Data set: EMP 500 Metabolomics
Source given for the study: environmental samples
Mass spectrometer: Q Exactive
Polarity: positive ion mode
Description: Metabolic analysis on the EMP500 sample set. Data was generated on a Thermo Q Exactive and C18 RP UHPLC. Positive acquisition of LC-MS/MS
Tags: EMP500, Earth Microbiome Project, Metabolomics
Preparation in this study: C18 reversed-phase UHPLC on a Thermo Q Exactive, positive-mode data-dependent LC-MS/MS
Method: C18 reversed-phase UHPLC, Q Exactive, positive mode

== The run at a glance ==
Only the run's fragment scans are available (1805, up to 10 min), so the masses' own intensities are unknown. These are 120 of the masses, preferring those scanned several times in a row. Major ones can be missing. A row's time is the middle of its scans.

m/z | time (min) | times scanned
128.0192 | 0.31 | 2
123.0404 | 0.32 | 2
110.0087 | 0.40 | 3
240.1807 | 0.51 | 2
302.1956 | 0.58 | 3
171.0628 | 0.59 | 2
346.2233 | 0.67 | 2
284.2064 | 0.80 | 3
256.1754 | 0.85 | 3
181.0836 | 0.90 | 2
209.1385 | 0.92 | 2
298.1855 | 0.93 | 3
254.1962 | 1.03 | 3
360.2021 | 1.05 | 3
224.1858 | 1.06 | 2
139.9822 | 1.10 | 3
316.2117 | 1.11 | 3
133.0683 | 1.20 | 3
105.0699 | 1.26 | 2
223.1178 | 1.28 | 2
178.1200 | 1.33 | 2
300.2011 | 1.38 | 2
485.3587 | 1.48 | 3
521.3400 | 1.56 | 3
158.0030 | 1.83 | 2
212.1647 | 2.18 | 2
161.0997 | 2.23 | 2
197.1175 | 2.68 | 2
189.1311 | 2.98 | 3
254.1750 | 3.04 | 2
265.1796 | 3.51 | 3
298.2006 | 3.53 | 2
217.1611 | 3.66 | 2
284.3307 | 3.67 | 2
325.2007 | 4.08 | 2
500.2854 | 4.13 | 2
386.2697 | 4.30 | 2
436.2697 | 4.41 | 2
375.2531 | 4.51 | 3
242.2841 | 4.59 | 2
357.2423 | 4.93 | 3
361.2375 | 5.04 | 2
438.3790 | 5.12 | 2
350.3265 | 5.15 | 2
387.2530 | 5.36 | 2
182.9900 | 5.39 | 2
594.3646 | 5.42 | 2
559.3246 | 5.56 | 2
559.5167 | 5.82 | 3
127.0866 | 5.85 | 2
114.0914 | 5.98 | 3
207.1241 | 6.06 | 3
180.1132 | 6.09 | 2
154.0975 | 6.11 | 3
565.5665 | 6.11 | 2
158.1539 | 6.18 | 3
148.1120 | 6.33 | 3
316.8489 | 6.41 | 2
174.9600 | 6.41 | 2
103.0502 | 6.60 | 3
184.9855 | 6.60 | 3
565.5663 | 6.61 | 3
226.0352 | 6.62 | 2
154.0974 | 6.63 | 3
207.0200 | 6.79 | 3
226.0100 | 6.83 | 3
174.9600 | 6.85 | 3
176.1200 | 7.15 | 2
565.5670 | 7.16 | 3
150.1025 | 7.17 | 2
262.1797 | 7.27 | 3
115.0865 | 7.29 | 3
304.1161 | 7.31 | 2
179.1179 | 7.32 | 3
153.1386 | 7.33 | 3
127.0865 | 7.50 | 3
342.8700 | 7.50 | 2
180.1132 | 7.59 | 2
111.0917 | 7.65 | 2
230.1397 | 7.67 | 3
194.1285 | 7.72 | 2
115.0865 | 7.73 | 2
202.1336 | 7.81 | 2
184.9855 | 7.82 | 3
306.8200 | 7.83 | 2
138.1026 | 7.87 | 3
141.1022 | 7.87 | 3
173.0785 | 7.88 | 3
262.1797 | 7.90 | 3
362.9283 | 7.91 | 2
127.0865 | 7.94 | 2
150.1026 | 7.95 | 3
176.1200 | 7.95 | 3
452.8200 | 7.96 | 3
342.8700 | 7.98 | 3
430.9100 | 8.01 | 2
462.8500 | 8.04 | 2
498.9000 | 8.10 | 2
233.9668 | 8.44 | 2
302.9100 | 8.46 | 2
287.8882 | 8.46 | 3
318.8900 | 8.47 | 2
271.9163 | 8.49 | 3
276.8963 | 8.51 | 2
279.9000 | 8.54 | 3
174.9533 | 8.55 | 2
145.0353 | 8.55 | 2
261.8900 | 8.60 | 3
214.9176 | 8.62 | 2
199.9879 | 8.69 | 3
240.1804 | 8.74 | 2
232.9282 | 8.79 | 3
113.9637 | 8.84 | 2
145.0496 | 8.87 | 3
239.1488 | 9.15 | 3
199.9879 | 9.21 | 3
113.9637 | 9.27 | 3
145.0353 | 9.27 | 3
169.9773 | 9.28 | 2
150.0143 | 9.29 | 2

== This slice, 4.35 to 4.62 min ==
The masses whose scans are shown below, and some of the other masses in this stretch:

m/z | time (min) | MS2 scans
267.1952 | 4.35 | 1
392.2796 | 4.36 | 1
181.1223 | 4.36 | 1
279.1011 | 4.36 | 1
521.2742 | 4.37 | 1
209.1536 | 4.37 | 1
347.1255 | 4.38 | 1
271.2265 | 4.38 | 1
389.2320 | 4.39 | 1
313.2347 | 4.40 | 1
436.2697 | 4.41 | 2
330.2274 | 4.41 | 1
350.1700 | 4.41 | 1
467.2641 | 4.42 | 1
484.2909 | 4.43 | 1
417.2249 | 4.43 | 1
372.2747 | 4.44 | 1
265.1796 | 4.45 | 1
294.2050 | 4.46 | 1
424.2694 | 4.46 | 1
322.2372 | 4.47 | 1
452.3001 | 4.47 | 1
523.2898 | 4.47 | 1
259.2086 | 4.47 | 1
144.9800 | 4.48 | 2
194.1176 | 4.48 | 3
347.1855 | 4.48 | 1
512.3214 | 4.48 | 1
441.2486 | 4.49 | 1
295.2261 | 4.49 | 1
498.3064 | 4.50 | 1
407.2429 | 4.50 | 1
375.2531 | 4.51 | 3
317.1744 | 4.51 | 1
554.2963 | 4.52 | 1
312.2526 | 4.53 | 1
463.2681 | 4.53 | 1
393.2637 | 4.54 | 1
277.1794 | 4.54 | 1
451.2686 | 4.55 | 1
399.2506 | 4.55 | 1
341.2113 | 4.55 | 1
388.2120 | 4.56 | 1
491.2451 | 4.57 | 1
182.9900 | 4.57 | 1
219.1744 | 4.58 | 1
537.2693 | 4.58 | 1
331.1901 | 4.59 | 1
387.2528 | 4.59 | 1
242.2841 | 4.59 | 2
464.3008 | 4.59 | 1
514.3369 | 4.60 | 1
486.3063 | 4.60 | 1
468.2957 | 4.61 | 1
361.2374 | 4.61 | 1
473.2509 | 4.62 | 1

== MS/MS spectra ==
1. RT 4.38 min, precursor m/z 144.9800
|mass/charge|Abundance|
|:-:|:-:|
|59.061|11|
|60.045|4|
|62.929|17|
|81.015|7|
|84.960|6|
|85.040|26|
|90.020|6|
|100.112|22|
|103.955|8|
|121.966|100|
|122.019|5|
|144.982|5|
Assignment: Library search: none. No confident formula.

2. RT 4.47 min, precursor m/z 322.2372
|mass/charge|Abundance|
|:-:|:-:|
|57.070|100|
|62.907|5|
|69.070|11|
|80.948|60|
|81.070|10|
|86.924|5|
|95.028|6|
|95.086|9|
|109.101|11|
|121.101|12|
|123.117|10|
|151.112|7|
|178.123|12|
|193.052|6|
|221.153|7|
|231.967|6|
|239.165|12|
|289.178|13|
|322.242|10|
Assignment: Ion formula probably C19H32NO3+.

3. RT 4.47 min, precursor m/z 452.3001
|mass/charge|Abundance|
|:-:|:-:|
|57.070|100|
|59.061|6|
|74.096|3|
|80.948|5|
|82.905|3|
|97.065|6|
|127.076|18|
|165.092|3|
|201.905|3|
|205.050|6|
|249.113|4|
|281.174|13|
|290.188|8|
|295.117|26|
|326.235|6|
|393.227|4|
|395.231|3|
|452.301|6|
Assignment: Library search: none. Ranked ion formulas (unconfirmed): C25H42NO6+, score 0.53. Low-mass fragments fit 127.076 C7H11O2+, 97.065 C6H9O+, 57.070 C4H9+.

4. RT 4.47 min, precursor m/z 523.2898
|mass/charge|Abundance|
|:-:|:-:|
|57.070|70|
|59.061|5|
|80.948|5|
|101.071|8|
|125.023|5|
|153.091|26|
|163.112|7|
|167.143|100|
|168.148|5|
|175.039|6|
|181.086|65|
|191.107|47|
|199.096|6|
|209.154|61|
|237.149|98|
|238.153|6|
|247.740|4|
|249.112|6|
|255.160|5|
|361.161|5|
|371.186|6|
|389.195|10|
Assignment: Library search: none. No confident formula. Low-mass fragments fit 167.143 C11H19O+, 163.112 C11H15O+, 101.071 C4H9N2O+, 59.061 C2H7N2+, 57.070 C4H9+.

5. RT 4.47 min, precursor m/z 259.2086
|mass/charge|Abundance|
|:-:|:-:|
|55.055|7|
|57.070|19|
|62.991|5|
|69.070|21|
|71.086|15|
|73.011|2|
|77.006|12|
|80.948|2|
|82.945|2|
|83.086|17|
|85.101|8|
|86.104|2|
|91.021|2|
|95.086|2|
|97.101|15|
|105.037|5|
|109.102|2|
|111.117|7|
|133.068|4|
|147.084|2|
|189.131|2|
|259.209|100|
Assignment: Ion formula probably C15H31OS+.
Chance of each structure for C15H30OS [M+H]+: 1-sulfinylpentadecane, CCCCCCCCCCCCCCC=S=O, p=10%; not listed, p=90%

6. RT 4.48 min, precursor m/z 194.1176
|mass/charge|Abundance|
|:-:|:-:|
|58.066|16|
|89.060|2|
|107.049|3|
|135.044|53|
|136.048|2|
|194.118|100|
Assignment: Ion C11H16NO2+, likely [M]+ of C11H16NO2; structure open.
Chance of each structure for C11H16NO2 [M]+: (4-carboxyphenyl)methyl-trimethylazanium, C[N+](C)(C)Cc1ccc(C(=O)O)cc1, p=57%; (3-carboxyphenyl)methyl-trimethylazanium, C[N+](C)(C)Cc1cccc(C(=O)O)c1, p=6%; not listed, p=37%

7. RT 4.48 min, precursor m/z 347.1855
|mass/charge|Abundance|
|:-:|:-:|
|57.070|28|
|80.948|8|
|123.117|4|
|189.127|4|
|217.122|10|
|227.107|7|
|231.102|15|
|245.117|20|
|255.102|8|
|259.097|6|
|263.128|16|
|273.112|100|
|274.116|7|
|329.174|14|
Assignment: Composition C20H27O5+; not identified further.

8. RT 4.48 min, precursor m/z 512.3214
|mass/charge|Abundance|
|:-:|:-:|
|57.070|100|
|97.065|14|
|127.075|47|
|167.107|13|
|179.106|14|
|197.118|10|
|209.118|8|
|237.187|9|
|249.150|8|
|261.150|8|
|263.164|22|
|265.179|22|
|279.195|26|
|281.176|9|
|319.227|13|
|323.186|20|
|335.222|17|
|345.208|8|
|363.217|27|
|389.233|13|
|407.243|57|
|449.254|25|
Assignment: Ion C27H46NO8+, likely [M+NH4]+ of C27H42O8; structure open.

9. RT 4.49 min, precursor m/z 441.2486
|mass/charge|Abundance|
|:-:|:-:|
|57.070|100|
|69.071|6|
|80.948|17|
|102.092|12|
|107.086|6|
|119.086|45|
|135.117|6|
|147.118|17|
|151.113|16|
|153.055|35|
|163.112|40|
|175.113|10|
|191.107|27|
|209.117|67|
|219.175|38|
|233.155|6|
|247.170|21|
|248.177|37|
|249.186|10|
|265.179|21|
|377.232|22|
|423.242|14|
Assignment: Peaks explained: 209.117 C12H17O3+, 57.070 C4H9+. Ion formula probably C23H37O8+.

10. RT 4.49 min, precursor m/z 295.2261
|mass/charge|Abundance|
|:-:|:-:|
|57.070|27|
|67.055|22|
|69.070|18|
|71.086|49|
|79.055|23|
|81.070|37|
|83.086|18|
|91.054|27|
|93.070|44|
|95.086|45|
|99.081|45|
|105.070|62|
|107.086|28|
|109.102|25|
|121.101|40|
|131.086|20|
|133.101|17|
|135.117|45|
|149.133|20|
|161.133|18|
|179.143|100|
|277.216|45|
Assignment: Losses: H2O (water) to 277.216. Lipid FA 18:3;O (C18H30O3, [M+H]+), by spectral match.

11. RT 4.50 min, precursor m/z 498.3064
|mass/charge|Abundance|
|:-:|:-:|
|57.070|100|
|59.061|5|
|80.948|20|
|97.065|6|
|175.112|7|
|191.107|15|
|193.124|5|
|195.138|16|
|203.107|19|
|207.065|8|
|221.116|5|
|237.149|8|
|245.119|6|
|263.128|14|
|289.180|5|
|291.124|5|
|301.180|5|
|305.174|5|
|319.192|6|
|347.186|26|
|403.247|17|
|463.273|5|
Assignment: Fragment formulas: 203.107 C13H15O2+, 57.070 C4H9+. Ion formula probably C26H44NO8+.

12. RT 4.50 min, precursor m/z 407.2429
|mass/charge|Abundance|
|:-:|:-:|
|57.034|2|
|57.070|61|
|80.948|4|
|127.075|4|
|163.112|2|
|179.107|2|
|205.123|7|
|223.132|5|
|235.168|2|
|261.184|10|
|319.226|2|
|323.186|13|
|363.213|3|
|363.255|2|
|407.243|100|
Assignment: Fragments: 323.186 C18H27O5+, 261.184 C17H25O2+, 223.132 C13H19O3+, 205.123 C13H17O2+, 127.075 C7H11O2+, 57.070 C4H9+. Ion C23H35O6+, likely [M+H]+ of C23H34O6; structure open.

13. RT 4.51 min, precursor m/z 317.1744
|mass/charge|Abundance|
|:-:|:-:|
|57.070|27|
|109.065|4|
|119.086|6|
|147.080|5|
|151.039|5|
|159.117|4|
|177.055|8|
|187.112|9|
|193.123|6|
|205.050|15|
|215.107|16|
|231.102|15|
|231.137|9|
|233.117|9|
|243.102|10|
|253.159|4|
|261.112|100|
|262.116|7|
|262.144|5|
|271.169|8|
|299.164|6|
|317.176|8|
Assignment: Composition C19H25O4+; not identified further.

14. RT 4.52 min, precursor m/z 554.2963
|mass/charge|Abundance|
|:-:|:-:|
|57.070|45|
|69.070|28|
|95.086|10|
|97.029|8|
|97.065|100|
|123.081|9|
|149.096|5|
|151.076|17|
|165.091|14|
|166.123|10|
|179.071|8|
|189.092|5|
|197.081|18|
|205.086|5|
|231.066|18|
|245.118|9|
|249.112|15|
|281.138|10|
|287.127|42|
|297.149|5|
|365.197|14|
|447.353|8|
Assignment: Ion C28H44NO10+, likely [M+NH4]+ of C28H40O10; structure open.

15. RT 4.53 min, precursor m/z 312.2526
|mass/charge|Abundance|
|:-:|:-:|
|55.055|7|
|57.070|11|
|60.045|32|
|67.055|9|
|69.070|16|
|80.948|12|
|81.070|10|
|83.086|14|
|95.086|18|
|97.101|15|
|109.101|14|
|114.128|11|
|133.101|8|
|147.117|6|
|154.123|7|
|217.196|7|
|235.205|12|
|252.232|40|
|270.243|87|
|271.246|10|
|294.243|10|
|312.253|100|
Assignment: Elutes with scan 10, and together they fit one molecule, C18H30O3, as [M+H]+ there and [M+NH4]+ here. So this ion is probably C18H34NO3+.

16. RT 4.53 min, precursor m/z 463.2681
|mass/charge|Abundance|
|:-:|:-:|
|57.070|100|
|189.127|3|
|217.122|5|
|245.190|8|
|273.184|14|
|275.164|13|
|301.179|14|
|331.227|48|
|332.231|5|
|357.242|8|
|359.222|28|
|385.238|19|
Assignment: Ion formula probably C26H39O7+. This ion alone may not settle the call.

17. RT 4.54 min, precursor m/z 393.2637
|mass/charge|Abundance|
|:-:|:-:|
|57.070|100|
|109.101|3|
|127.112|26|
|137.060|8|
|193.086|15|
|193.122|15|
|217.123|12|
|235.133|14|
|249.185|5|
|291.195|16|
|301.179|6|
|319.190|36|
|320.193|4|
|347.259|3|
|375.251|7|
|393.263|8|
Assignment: Peaks explained: 319.190 C19H27O4+, 127.112 C8H15O+, 57.070 C4H9+. Composition C23H37O5+; not identified further.

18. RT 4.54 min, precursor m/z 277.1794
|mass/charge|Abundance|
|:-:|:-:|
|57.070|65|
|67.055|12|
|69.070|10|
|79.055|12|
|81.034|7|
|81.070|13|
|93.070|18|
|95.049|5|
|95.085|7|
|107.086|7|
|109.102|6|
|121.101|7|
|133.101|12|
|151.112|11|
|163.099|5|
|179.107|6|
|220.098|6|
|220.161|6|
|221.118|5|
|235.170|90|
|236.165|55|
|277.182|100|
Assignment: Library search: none. No confident formula. Neutral losses: C2H2O to 235.170. Low-mass fragments fit 93.070 C7H9+, 81.070 C6H9+, 79.055 C6H7+, 67.055 C5H7+, 57.070 C4H9+.

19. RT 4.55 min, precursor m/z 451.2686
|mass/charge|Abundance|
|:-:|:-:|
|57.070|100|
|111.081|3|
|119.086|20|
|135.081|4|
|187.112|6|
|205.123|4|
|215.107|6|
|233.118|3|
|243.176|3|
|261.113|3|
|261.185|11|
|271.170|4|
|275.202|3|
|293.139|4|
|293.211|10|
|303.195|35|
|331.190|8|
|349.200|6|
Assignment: Ion formula probably C25H39O7+.

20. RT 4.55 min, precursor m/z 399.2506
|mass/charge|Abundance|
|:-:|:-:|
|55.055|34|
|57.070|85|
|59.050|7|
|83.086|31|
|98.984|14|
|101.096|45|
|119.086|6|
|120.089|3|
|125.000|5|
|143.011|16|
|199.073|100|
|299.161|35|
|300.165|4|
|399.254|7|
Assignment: C18H39O7P, seen as [M+H]+; assigned to Tri(butoxyethyl)phosphate, CCCCOCCOP(=O)(OCCOCCCC)OCCOCCCC.
Chance of each structure for C18H39O7P [M+H]+: Tri(butoxyethyl)phosphate, CCCCOCCOP(=O)(OCCOCCCC)OCCOCCCC, p=97%; not listed, p=3%

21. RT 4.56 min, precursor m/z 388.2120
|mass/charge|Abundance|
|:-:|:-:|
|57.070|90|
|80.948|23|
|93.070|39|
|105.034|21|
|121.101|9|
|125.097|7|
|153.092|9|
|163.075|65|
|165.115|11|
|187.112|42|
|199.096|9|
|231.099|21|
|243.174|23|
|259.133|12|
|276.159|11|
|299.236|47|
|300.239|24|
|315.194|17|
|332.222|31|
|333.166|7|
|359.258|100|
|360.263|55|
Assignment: Fragment formulas: 187.112 C13H15O+, 163.075 C10H11O2+, 57.070 C4H9+. Ion formula probably C22H30NO5+.

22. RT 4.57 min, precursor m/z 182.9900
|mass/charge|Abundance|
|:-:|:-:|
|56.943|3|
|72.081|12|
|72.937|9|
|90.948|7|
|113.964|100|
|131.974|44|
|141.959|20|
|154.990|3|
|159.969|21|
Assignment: Reads as inorganic or metal-containing ion.

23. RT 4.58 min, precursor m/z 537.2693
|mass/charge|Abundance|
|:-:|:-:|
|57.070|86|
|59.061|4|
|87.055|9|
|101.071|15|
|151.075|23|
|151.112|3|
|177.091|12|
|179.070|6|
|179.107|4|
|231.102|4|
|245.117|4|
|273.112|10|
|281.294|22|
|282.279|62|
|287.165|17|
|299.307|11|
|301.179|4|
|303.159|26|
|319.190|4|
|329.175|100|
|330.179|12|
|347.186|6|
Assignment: Composition C28H41O10+; not identified further. This ion alone may not settle the call.

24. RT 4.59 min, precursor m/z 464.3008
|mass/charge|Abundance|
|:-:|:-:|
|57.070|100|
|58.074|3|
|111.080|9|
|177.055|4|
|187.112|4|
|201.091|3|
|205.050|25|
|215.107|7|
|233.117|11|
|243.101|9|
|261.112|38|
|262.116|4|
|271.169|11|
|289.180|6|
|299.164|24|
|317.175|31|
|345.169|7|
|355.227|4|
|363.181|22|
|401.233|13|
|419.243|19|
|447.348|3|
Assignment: Fragment formulas: 317.175 C19H25O4+, 261.112 C15H17O4+, 57.070 C4H9+. Ion C26H42NO6+, likely [M+NH4]+ of C26H38O6; structure open.

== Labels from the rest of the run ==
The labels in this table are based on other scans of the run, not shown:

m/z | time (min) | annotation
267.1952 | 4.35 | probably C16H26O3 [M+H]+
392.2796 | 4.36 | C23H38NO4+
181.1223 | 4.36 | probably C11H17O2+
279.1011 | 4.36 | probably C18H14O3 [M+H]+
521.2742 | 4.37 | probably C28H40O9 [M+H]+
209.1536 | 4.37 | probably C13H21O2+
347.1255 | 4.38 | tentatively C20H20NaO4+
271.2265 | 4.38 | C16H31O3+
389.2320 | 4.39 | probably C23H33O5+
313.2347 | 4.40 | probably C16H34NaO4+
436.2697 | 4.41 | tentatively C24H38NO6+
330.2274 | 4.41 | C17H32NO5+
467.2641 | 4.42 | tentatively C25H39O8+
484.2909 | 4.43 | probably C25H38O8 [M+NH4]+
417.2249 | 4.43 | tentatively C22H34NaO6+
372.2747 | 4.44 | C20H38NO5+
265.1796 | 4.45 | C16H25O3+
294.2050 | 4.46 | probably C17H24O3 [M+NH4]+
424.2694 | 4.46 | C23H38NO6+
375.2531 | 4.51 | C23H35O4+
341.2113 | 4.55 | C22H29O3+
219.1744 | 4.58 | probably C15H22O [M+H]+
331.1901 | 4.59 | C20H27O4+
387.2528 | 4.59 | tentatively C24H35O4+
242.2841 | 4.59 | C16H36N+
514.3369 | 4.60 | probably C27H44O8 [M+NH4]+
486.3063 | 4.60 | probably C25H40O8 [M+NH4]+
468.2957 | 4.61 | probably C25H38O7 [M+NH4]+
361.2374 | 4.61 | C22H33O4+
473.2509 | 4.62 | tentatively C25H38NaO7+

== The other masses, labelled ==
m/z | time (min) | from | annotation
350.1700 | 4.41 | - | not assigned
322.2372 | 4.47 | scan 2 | tentatively C19H32NO3+
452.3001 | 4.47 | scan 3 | not assigned
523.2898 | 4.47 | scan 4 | not assigned
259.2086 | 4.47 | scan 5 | tentatively C15H31OS+
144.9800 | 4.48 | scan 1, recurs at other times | not assigned (perhaps background, or a peak's tail)
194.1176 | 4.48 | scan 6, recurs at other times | probably C11H16NO2 [M]+ (perhaps background, or a peak's tail)
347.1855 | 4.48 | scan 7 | C20H27O5+
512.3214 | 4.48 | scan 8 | probably C27H42O8 [M+NH4]+
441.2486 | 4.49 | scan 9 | tentatively C23H37O8+
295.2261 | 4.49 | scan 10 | putatively FA 18:3;O, C18H30O3 [M+H]+
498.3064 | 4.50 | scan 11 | tentatively C26H44NO8+
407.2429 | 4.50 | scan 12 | probably C23H34O6 [M+H]+
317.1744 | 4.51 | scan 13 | C19H25O4+
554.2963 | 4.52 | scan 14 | probably C28H40O10 [M+NH4]+
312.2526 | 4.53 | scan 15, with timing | probably [M+NH4]+ of the molecule that gives 295.2261 (putatively FA 18:3;O)
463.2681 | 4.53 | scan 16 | tentatively C26H39O7+
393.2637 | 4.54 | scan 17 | C23H37O5+
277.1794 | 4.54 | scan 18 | not assigned
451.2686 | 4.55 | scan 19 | tentatively C25H39O7+
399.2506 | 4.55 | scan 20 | Tri(butoxyethyl)phosphate, C18H39O7P [M+H]+, usually a lab contaminant
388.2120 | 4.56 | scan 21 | tentatively C22H30NO5+
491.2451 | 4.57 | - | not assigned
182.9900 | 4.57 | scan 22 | probably an inorganic or metal-containing ion
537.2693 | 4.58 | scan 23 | probably C28H41O10+
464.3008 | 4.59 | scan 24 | probably C26H38O6 [M+NH4]+

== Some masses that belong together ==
- At 4.49 min, 2 masses probably come from one molecule, putatively FA 18:3;O (C18H30O3): 295.2261 [M+H]+ and 312.2526 [M+NH4]+.